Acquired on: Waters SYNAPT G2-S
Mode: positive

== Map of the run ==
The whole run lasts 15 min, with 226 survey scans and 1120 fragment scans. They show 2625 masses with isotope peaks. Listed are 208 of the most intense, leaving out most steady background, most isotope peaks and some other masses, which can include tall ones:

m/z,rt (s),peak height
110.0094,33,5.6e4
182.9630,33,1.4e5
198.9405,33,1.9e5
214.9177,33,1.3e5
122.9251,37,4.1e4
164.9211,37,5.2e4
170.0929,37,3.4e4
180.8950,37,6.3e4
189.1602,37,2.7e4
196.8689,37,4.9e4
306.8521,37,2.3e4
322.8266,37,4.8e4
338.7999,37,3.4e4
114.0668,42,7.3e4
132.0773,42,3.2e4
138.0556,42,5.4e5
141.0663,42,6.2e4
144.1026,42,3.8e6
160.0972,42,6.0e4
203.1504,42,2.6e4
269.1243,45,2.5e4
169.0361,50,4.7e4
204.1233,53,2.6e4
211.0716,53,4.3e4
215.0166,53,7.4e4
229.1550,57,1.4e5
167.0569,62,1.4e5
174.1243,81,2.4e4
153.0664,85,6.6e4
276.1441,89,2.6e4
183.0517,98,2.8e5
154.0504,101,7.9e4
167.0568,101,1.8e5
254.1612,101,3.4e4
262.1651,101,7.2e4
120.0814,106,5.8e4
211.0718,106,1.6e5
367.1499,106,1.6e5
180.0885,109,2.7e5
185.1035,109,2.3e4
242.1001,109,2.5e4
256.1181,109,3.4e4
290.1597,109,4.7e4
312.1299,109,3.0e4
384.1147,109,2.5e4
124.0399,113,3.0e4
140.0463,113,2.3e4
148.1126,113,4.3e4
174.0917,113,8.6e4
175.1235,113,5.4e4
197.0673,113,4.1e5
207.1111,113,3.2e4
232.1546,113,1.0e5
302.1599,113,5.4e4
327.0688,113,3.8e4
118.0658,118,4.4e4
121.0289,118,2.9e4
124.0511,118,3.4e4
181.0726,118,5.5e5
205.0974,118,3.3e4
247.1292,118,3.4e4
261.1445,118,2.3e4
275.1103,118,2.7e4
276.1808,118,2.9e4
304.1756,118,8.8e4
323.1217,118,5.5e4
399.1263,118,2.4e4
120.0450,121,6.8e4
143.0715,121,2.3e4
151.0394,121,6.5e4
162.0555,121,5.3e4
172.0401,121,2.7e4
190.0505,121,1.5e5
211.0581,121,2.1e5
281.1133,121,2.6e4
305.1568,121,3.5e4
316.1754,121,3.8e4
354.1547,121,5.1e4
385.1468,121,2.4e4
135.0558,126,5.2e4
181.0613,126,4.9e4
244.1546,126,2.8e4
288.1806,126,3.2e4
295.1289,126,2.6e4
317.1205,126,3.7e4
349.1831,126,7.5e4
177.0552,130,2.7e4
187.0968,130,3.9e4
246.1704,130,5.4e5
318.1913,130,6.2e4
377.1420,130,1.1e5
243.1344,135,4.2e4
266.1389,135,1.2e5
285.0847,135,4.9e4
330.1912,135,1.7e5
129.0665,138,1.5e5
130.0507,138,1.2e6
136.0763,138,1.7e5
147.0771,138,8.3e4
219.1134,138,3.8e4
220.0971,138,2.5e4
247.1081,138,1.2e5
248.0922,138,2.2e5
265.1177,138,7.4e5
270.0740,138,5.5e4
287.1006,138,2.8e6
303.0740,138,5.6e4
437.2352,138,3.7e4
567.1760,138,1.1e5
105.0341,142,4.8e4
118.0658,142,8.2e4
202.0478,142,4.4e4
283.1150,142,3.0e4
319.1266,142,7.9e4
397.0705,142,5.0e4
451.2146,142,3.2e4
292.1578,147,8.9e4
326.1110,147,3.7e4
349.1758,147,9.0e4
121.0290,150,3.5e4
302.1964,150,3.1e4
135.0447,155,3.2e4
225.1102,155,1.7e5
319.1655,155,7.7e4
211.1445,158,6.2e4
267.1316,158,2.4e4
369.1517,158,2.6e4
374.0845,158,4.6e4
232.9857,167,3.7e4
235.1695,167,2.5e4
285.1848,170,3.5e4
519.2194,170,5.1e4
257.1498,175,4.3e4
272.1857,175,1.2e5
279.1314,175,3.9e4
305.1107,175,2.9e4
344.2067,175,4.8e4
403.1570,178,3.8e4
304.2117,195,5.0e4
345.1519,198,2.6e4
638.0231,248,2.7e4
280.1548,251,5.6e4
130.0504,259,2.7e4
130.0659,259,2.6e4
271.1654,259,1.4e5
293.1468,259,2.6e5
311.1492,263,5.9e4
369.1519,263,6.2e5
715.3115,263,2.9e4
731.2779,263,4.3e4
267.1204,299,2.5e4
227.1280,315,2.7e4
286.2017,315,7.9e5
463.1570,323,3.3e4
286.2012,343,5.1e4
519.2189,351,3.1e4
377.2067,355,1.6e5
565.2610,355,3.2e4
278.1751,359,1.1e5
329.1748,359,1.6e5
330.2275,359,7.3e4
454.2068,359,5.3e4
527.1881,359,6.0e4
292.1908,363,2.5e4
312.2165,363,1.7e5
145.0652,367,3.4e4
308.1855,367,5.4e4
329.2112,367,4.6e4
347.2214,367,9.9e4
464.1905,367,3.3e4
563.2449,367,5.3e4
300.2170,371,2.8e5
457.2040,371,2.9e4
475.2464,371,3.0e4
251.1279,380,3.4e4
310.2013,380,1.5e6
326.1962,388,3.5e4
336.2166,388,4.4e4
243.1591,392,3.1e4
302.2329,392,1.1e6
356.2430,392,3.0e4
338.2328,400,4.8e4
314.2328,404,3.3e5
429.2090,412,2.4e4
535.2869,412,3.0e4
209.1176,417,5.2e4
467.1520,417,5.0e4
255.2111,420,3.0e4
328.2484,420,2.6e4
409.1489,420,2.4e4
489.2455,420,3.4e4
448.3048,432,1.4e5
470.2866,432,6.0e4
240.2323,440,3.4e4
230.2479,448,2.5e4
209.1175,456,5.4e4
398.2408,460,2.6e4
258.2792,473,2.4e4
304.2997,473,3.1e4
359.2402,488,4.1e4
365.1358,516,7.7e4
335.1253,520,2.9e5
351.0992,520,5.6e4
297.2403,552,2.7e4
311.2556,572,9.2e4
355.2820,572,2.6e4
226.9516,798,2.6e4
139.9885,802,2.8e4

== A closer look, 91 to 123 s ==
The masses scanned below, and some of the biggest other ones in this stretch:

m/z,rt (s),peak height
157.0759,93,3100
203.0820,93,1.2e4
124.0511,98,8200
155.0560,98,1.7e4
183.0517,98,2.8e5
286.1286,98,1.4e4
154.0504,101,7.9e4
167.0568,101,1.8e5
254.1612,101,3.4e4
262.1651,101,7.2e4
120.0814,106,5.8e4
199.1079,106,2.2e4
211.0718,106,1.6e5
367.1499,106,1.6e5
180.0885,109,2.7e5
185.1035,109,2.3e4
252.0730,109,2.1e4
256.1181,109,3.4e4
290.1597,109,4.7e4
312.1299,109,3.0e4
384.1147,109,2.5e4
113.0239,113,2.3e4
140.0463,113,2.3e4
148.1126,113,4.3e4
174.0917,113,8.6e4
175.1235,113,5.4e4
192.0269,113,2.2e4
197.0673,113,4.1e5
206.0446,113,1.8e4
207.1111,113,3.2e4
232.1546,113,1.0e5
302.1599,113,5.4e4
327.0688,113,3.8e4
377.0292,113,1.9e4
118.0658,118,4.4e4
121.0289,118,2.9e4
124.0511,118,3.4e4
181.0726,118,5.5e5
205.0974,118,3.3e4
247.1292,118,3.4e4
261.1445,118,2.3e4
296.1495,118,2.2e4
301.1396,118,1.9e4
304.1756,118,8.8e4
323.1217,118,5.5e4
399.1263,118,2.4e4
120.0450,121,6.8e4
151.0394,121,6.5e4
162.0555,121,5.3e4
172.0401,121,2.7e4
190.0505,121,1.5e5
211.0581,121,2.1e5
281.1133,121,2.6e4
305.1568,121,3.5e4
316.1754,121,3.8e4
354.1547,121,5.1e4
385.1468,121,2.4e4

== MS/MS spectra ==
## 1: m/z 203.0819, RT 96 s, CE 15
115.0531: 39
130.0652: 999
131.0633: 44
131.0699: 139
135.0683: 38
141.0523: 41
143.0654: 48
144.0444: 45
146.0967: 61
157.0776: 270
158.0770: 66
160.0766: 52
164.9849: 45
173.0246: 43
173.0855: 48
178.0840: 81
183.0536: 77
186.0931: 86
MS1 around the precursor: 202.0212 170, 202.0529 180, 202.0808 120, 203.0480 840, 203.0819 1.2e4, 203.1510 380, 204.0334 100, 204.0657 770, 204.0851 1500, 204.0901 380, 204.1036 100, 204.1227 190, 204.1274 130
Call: Likely formula C11H10N2O2 ([M+H]+, ion C11H11N2O2+). (p = 0.80).
Assigned peaks:
  160.0766 = C10H10NO+ (HNCO lost)
  144.0444 = C9H6NO+ (C2H5NO lost)
  130.0652 = C9H8N+ (C2H3NO2 lost)

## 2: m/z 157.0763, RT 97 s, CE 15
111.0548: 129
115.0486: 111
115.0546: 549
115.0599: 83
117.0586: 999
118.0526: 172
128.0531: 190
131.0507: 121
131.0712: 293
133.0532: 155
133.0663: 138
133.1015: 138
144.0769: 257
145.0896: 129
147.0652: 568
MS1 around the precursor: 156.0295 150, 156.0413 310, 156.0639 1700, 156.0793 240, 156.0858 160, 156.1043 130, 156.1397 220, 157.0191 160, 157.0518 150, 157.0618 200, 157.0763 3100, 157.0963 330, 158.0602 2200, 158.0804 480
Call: The ion is C10H9N2+. A better scan would help confirm this. Some main peaks are unassigned, so the spectrum may be mixed.

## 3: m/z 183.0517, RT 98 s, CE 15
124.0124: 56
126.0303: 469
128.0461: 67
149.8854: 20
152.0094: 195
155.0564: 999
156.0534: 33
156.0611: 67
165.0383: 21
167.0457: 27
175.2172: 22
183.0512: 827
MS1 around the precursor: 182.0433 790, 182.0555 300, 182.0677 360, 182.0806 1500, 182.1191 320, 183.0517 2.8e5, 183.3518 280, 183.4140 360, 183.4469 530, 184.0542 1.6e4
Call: Likely formula C6H6N4O3 ([M+H]+, ion C6H7N4O3+). (p = 0.93). Class: Imidazopyrimidines. A better scan would help confirm this.
Assigned peaks:
  183.0512 = C6H7N4O3+ (precursor)
  155.0564 = C5H7N4O2+ (CO lost)
  128.0461 = C4H6N3O2+ (C2HNO lost)
  126.0303 = C4H4N3O2+ (C2H3NO lost)
Possible structures for C6H6N4O3 [M+H]+ (probability):
  1-methyluric acid, Cn1c(=O)[nH]c2[nH]c(=O)[nH]c2c1=O 0.44
  CN1C(=O)NC(=N)C(=NC=O)C1=O 0.11
  2-methoxy-7,9-dihydro-1H-purine-6,8-dione, COc1nc2[nH]c(=O)[nH]c2c(=O)[nH]1 0.05
  other 0.40

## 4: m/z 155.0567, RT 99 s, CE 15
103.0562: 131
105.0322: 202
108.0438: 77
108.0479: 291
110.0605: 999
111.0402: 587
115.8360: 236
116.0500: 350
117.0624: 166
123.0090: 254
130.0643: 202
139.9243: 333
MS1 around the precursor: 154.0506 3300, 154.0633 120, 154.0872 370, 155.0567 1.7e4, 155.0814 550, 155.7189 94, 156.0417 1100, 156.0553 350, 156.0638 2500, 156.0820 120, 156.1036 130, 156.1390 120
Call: The ion is C5H7N4O2+. May be an in-source fragment. Some main peaks are unassigned, so the spectrum may be mixed.

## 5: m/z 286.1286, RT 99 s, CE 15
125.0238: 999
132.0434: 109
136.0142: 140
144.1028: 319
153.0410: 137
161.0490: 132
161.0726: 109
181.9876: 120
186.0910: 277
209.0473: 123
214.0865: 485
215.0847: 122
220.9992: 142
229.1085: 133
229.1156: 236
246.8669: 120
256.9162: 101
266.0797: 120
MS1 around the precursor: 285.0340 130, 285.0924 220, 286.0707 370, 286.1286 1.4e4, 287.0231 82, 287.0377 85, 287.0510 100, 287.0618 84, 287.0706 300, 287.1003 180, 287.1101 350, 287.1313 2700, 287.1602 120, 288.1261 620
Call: Likely formula C13H19NO6 ([M+H]+, ion C13H20NO6+). A better scan would help confirm this. (p = 0.75).
Assigned peaks:
  229.1085 = C11H17O5+ (C2H3NO lost)
  214.0865 = C13H12NO2+
  186.0910 = C12H12NO+
  144.1028 = C7H14NO2+
  132.0434 = C8H6NO+
  125.0238 = C6H5O3+
Possible structures for C13H19NO6 [M+H]+ (probability):
  5-hydroxymethyl-2-furoylcarnitine, C[N+](C)(C)CC(CC(=O)[O-])OC(=O)c1ccc(CO)o1 0.37
  other 0.63

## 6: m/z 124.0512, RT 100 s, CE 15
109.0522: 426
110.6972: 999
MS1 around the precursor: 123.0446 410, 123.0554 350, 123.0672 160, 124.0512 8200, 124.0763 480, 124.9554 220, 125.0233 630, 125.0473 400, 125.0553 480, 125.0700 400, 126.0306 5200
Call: Best ion formula, uncertain: C5H6N3O+. May be an in-source fragment. Some main peaks are unassigned, so the spectrum may be mixed.

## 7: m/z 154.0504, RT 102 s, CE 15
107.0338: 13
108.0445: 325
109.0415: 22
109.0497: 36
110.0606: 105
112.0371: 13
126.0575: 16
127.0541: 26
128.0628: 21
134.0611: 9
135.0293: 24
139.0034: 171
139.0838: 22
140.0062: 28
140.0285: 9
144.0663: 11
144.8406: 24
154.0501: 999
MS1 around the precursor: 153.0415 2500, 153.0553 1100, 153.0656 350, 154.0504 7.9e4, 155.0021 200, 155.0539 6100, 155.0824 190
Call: Best ion formula, uncertain: C7H8NO3+. (p = 0.87).
Assigned peaks:
  154.0501 = C7H8NO3+ (precursor)
  110.0606 = C6H8NO+ (CO2 lost)
  108.0445 = C6H6NO+ (CH2O2 lost)
Possible structures for C7H7NO3 [M+H]+ (probability):
  3-hydroxy-2-methylidene-1H-pyridine-4-carboxylic acid, C=C1NC=CC(C(=O)O)=C1O 0.06
  5-hydroxy-6-methylpyridine-3-carboxylic acid, Cc1ncc(C(=O)O)cc1O 0.04
  N=C1C(=C(O)O)C=CC2OC12 (in silico) 0.03
  other 0.87

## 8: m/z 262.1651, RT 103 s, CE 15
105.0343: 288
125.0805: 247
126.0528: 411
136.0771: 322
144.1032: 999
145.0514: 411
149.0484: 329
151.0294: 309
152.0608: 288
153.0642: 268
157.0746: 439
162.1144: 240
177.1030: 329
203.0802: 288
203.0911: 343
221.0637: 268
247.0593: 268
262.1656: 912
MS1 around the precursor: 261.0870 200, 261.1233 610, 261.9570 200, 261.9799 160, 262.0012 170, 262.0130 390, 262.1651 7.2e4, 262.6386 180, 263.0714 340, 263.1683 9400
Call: Best ion formula, uncertain: C12H24NO5+. This spectrum alone may not be enough to confirm it. Some main peaks are unassigned, so the spectrum may be mixed.

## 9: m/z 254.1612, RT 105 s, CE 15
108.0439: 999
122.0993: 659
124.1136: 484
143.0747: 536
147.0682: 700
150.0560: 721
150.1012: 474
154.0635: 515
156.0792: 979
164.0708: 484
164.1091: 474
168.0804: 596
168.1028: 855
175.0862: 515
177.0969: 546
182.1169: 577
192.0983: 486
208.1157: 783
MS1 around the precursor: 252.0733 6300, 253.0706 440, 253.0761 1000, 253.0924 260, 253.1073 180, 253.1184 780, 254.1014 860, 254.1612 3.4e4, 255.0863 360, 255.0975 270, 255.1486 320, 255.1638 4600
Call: The ion is C11H20N5O2+. A better scan would help confirm this.

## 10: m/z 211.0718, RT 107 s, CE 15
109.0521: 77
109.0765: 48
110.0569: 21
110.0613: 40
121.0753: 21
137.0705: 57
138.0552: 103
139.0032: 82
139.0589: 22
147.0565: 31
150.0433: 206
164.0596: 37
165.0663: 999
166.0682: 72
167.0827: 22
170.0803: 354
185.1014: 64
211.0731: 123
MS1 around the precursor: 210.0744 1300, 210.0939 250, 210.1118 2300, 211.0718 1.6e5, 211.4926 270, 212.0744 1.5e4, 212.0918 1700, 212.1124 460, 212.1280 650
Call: Likely formula C9H10N2O4 ([M+H]+, ion C9H11N2O4+). (p = 0.80). Class: Carboxylic acids and derivatives.
Assigned peaks:
  211.0731 = C9H11N2O4+ (precursor)
  165.0663 = C8H9N2O2+ (CH2O2 lost)
  138.0552 = C7H8NO2+ (C2H3NO2 lost)
  137.0705 = C7H9N2O+ (C2H2O3 lost)
  109.0765 = C6H9N2+
Possible structures for C9H10N2O4 [M+H]+ (probability):
  2-[(1-methyl-6-oxopyridine-3-carbonyl)amino]acetic acid, Cn1cc(C(=O)NCC(=O)O)ccc1=O 0.12
  other 0.88

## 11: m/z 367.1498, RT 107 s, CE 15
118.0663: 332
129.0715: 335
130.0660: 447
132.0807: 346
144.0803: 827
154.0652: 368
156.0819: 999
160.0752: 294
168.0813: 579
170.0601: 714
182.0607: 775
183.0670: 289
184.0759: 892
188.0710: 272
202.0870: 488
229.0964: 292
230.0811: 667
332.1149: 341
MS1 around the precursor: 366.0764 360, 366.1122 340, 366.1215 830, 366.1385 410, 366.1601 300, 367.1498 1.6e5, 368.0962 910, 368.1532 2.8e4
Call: The ion at 184.0759 would be the monomer if this is a proton-bound dimer. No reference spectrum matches. Ranked ion formulas (unconfirmed): C17H23N2O7+, score 0.68; C14H27N2O7S+, score 0.09. Top candidate: [M+H]+ of C17H22N2O7. Under C17H23N2O7+: fragments: 332.1149 C17H18NO6+, 230.0811 C13H12NO3+, 229.0964 C13H13N2O2+, 202.0870 C12H12NO2+, 188.0710 C11H10NO2+, 184.0759 C12H10NO+, 182.0607 C12H8NO+, 170.0601 C11H8NO+, 168.0813 C12H10N+, 160.0752 C10H10NO+, 156.0819 C11H10N+, 154.0652 C11H8N+, 144.0803 C10H10N+, 132.0807 C9H10N+, 130.0660 C9H8N+, 118.0663 C8H8N+. Neutral losses: H2O + NH3 to 332.1149.

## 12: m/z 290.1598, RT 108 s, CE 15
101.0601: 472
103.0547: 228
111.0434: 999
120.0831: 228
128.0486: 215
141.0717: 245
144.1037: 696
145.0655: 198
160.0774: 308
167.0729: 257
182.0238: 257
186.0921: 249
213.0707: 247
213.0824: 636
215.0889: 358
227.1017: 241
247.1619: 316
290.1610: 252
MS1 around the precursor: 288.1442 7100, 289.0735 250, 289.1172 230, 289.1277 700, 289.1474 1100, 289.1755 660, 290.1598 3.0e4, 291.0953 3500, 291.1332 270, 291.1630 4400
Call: Best ion formula, uncertain: C13H24NO6+. A better scan would help confirm this. Some main peaks are unassigned, so the spectrum may be mixed.

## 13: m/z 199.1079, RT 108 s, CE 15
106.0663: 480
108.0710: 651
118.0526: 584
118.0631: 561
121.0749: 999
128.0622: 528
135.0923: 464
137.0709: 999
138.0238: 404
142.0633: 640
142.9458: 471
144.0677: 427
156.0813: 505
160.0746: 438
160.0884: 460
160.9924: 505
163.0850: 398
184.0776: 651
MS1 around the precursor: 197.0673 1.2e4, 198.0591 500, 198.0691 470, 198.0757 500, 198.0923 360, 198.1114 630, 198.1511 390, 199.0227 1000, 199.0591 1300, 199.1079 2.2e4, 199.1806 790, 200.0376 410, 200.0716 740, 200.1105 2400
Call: Best ion formula, uncertain: C9H15N2O3+.

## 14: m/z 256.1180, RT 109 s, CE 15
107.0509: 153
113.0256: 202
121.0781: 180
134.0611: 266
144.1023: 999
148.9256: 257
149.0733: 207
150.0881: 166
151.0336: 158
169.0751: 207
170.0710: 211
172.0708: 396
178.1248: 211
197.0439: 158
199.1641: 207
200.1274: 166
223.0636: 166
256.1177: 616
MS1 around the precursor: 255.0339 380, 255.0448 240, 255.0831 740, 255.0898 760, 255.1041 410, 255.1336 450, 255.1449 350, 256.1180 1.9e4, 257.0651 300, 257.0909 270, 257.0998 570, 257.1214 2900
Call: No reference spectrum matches. No formula scored well. Neutral losses: C3H9N to 197.0439.

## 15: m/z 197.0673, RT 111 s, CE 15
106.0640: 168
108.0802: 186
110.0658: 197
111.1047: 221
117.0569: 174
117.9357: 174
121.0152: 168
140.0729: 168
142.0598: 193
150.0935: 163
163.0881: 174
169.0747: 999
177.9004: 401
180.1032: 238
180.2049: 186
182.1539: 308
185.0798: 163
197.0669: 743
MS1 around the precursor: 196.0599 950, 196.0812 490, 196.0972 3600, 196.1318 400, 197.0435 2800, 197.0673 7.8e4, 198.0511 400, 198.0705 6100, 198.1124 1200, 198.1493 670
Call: The ion is C7H9N4O3+. A better scan would help confirm this. Some main peaks are unassigned, so the spectrum may be mixed.

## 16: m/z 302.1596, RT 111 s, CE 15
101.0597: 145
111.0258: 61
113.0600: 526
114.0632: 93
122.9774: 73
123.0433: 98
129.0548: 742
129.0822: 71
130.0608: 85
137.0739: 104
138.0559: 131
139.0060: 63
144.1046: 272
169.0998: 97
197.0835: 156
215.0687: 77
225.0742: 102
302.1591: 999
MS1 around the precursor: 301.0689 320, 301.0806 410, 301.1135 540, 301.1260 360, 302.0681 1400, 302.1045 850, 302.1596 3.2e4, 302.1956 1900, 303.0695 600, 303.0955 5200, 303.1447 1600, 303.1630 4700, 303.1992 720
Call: Best ion formula, uncertain: C14H24NO6+. (p = 0.84).
Assigned peaks:
  302.1591 = C14H24NO6+ (precursor)
  225.0742 = C11H13O5+
  138.0559 = C7H8NO2+
  129.0548 = C6H9O3+
  123.0433 = C7H7O2+
  113.0600 = C6H9O2+
  101.0597 = C5H9O2+

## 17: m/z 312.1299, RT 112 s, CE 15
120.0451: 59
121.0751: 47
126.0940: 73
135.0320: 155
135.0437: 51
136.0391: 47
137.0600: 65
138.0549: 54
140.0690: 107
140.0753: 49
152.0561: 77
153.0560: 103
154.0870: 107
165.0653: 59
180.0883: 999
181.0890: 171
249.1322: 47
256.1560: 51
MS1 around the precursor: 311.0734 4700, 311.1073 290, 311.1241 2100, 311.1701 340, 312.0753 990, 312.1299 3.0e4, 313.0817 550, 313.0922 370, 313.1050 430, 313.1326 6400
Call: Likely formula C12H17N5O5 ([M+H]+, ion C12H18N5O5+). (p = 0.84). Class: Purine nucleosides.
Assigned peaks:
  180.0883 = C7H10N5O+
  165.0653 = C8H9N2O2+
  154.0870 = C8H12NO2+
  153.0560 = C8H9O3+
  138.0549 = C7H8NO2+
  137.0600 = C8H9O2+
  136.0391 = C7H6NO2+
  135.0437 = C8H7O2+
  121.0751 = C7H9N2+
  120.0451 = C7H6NO+
Possible structures for C12H17N5O5 [M+H]+ (probability):
  N2,N2-Dimethylguanosine, CN(C)c1nc2c(ncn2C2OC(CO)C(O)C2O)c(=O)[nH]1 0.25
  other 0.75

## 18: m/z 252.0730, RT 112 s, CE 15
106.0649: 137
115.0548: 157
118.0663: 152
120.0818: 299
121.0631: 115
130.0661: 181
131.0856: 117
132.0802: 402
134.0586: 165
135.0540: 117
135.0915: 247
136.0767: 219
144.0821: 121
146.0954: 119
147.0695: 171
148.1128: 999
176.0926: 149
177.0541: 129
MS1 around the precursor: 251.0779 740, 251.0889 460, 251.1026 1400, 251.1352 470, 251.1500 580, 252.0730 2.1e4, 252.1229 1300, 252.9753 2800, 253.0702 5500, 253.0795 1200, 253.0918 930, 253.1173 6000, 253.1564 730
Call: Best ion formula, uncertain: C9H10N5O4+. A better scan would help confirm this.

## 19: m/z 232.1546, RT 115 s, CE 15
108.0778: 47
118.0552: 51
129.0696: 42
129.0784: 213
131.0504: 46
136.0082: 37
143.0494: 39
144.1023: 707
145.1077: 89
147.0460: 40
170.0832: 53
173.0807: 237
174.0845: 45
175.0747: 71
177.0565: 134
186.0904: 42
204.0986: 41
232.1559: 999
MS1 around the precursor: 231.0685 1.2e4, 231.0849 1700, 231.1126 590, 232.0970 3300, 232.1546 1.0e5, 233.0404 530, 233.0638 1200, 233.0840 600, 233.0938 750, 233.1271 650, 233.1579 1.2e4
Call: Best ion formula, uncertain: C11H22NO4+. (p = 0.87).
Assigned peaks:
  232.1559 = C11H22NO4+ (precursor)
  173.0807 = C8H13O4+ (C3H9N lost)
  144.1023 = C7H14NO2+ (C4H8O2 lost)
  129.0696 = C10H9+

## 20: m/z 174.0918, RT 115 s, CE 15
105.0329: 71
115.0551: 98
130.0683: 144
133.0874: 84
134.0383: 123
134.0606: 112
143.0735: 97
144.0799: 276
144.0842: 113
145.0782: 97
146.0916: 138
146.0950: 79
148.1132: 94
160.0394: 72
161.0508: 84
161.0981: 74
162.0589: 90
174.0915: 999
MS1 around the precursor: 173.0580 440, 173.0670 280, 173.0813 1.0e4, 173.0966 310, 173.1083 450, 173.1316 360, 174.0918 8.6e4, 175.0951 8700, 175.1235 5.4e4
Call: Best ion formula, uncertain: C11H12NO+.

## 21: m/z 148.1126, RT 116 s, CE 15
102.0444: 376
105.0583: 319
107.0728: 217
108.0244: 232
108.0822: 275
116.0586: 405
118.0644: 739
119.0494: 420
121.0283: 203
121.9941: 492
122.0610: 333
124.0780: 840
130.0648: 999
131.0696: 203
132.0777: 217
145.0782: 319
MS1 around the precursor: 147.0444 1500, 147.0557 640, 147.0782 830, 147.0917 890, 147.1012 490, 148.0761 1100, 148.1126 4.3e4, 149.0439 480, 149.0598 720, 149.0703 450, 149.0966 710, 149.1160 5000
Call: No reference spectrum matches. No formula scored well. Low-mass fragments fit 108.0822 C7H10N+.

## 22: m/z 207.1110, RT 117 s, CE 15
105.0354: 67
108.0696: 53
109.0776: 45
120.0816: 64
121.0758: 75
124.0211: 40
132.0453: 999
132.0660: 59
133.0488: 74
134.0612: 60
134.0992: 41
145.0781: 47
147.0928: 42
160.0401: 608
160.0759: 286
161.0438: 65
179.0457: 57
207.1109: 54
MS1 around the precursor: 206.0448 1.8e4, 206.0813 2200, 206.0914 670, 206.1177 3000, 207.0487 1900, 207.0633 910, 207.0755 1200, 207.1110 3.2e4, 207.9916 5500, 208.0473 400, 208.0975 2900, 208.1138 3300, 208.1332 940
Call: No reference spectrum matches. Ranked ion formulas (unconfirmed): C11H15N2O2+, score 0.29. Low-mass fragments fit 132.0660 C5H10NO3+.

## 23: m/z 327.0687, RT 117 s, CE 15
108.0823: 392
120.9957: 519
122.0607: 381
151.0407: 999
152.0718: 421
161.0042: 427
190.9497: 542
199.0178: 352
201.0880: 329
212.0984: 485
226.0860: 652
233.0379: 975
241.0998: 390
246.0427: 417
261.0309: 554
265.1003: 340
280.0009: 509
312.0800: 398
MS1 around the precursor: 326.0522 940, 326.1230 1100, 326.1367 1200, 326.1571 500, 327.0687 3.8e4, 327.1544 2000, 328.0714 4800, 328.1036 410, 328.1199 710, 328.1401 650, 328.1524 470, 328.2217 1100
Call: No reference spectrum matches. No formula scored well. Low-mass fragments fit 152.0718 C8H10NO2+.

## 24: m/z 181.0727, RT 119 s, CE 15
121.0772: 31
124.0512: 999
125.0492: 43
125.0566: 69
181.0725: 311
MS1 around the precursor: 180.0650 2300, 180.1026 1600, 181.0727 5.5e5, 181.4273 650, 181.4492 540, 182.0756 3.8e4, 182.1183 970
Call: Likely formula C7H8N4O2 ([M+H]+, ion C7H9N4O2+). A better scan would help confirm this. (p = 0.78).
Assigned peaks:
  181.0725 = C7H9N4O2+ (precursor)
  124.0512 = C5H6N3O+ (C2H3NO lost)
Possible structures for C7H8N4O2 [M+H]+ (probability):
  Theophylline, Cn1c(=O)c2[nH]cnc2n(C)c1=O 0.34
  Paraxanthine, Cn1c(O)nc2ncn(C)c2c1=O 0.06
  Cn1c2ncnc-2c(O)n(C)c1=O 0.03
  other 0.57

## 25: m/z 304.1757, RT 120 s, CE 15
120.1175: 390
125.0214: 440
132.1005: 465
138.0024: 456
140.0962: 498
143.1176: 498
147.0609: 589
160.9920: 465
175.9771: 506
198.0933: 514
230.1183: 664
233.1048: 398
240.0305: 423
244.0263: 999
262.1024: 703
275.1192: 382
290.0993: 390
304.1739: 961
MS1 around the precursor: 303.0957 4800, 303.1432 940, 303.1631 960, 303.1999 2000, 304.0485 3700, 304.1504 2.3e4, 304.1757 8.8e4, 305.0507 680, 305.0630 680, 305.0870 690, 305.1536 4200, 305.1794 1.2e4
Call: The ion is C14H26NO6+. A better scan would help confirm this. Some main peaks are unassigned, so the spectrum may be mixed.

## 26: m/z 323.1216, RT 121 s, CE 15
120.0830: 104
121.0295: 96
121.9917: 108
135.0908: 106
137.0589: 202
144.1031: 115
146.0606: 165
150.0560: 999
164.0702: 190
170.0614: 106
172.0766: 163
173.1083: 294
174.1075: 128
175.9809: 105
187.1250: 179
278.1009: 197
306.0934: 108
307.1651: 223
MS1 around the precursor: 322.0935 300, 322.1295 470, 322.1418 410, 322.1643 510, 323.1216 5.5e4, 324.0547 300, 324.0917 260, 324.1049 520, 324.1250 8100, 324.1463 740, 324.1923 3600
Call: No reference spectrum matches. No formula scored well. Neutral losses: CH3NO to 278.1009. Low-mass fragments fit 144.1031 C7H14NO2+.

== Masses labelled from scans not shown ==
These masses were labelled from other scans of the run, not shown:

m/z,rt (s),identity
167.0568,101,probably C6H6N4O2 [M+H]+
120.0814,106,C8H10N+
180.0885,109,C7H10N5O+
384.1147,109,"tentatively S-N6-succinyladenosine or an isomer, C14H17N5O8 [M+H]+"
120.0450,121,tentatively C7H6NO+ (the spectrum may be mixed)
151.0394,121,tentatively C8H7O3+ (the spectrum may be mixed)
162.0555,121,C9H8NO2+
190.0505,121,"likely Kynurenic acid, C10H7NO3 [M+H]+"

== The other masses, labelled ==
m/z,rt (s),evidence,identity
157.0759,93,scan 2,probably C10H9N2+ (the spectrum may be mixed)
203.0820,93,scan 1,probably C11H10N2O2 [M+H]+
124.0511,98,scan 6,tentatively C5H6N3O+ (the spectrum may be mixed)
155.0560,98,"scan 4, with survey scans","probably an isotope peak of 154.0504, and not the ion that its scan alone suggests"
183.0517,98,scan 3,probably C6H6N4O3 [M+H]+
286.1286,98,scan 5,probably C13H19NO6 [M+H]+
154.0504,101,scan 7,tentatively C7H8NO3+
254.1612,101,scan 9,probably C11H20N5O2+
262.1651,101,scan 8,tentatively C12H24NO5+ (the spectrum may be mixed)
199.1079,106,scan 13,tentatively C9H15N2O3+
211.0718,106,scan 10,probably C9H10N2O4 [M+H]+
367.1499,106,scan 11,not assigned
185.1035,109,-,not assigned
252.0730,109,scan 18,tentatively C9H10N5O4+
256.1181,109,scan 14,not assigned
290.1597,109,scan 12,tentatively C13H24NO6+ (the spectrum may be mixed)
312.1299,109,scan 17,probably C12H17N5O5 [M+H]+
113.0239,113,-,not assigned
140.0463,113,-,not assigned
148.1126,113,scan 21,not assigned
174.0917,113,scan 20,tentatively C11H12NO+
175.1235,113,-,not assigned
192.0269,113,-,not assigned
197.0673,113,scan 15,probably C7H9N4O3+ (the spectrum may be mixed)
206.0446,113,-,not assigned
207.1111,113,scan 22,not assigned
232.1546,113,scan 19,tentatively C11H22NO4+
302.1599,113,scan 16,tentatively C14H24NO6+
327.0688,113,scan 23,not assigned
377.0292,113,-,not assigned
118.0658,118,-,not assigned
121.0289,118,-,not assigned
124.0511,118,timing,probably an in-source fragment of the molecule that gives 181.0726 (C7H8N4O2)
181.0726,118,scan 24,probably C7H8N4O2 [M+H]+
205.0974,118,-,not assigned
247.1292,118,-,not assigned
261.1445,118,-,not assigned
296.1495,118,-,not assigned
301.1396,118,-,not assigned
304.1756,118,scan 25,probably C14H26NO6+ (the spectrum may be mixed)
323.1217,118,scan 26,not assigned
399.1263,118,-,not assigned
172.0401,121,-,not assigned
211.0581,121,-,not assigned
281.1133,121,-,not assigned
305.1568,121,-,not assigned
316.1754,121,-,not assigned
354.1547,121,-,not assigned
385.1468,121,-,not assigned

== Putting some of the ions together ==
- At 118 s, 2 masses probably come from one molecule, C7H8N4O2: 181.0726 [M+H]+ and 124.0511 fragment.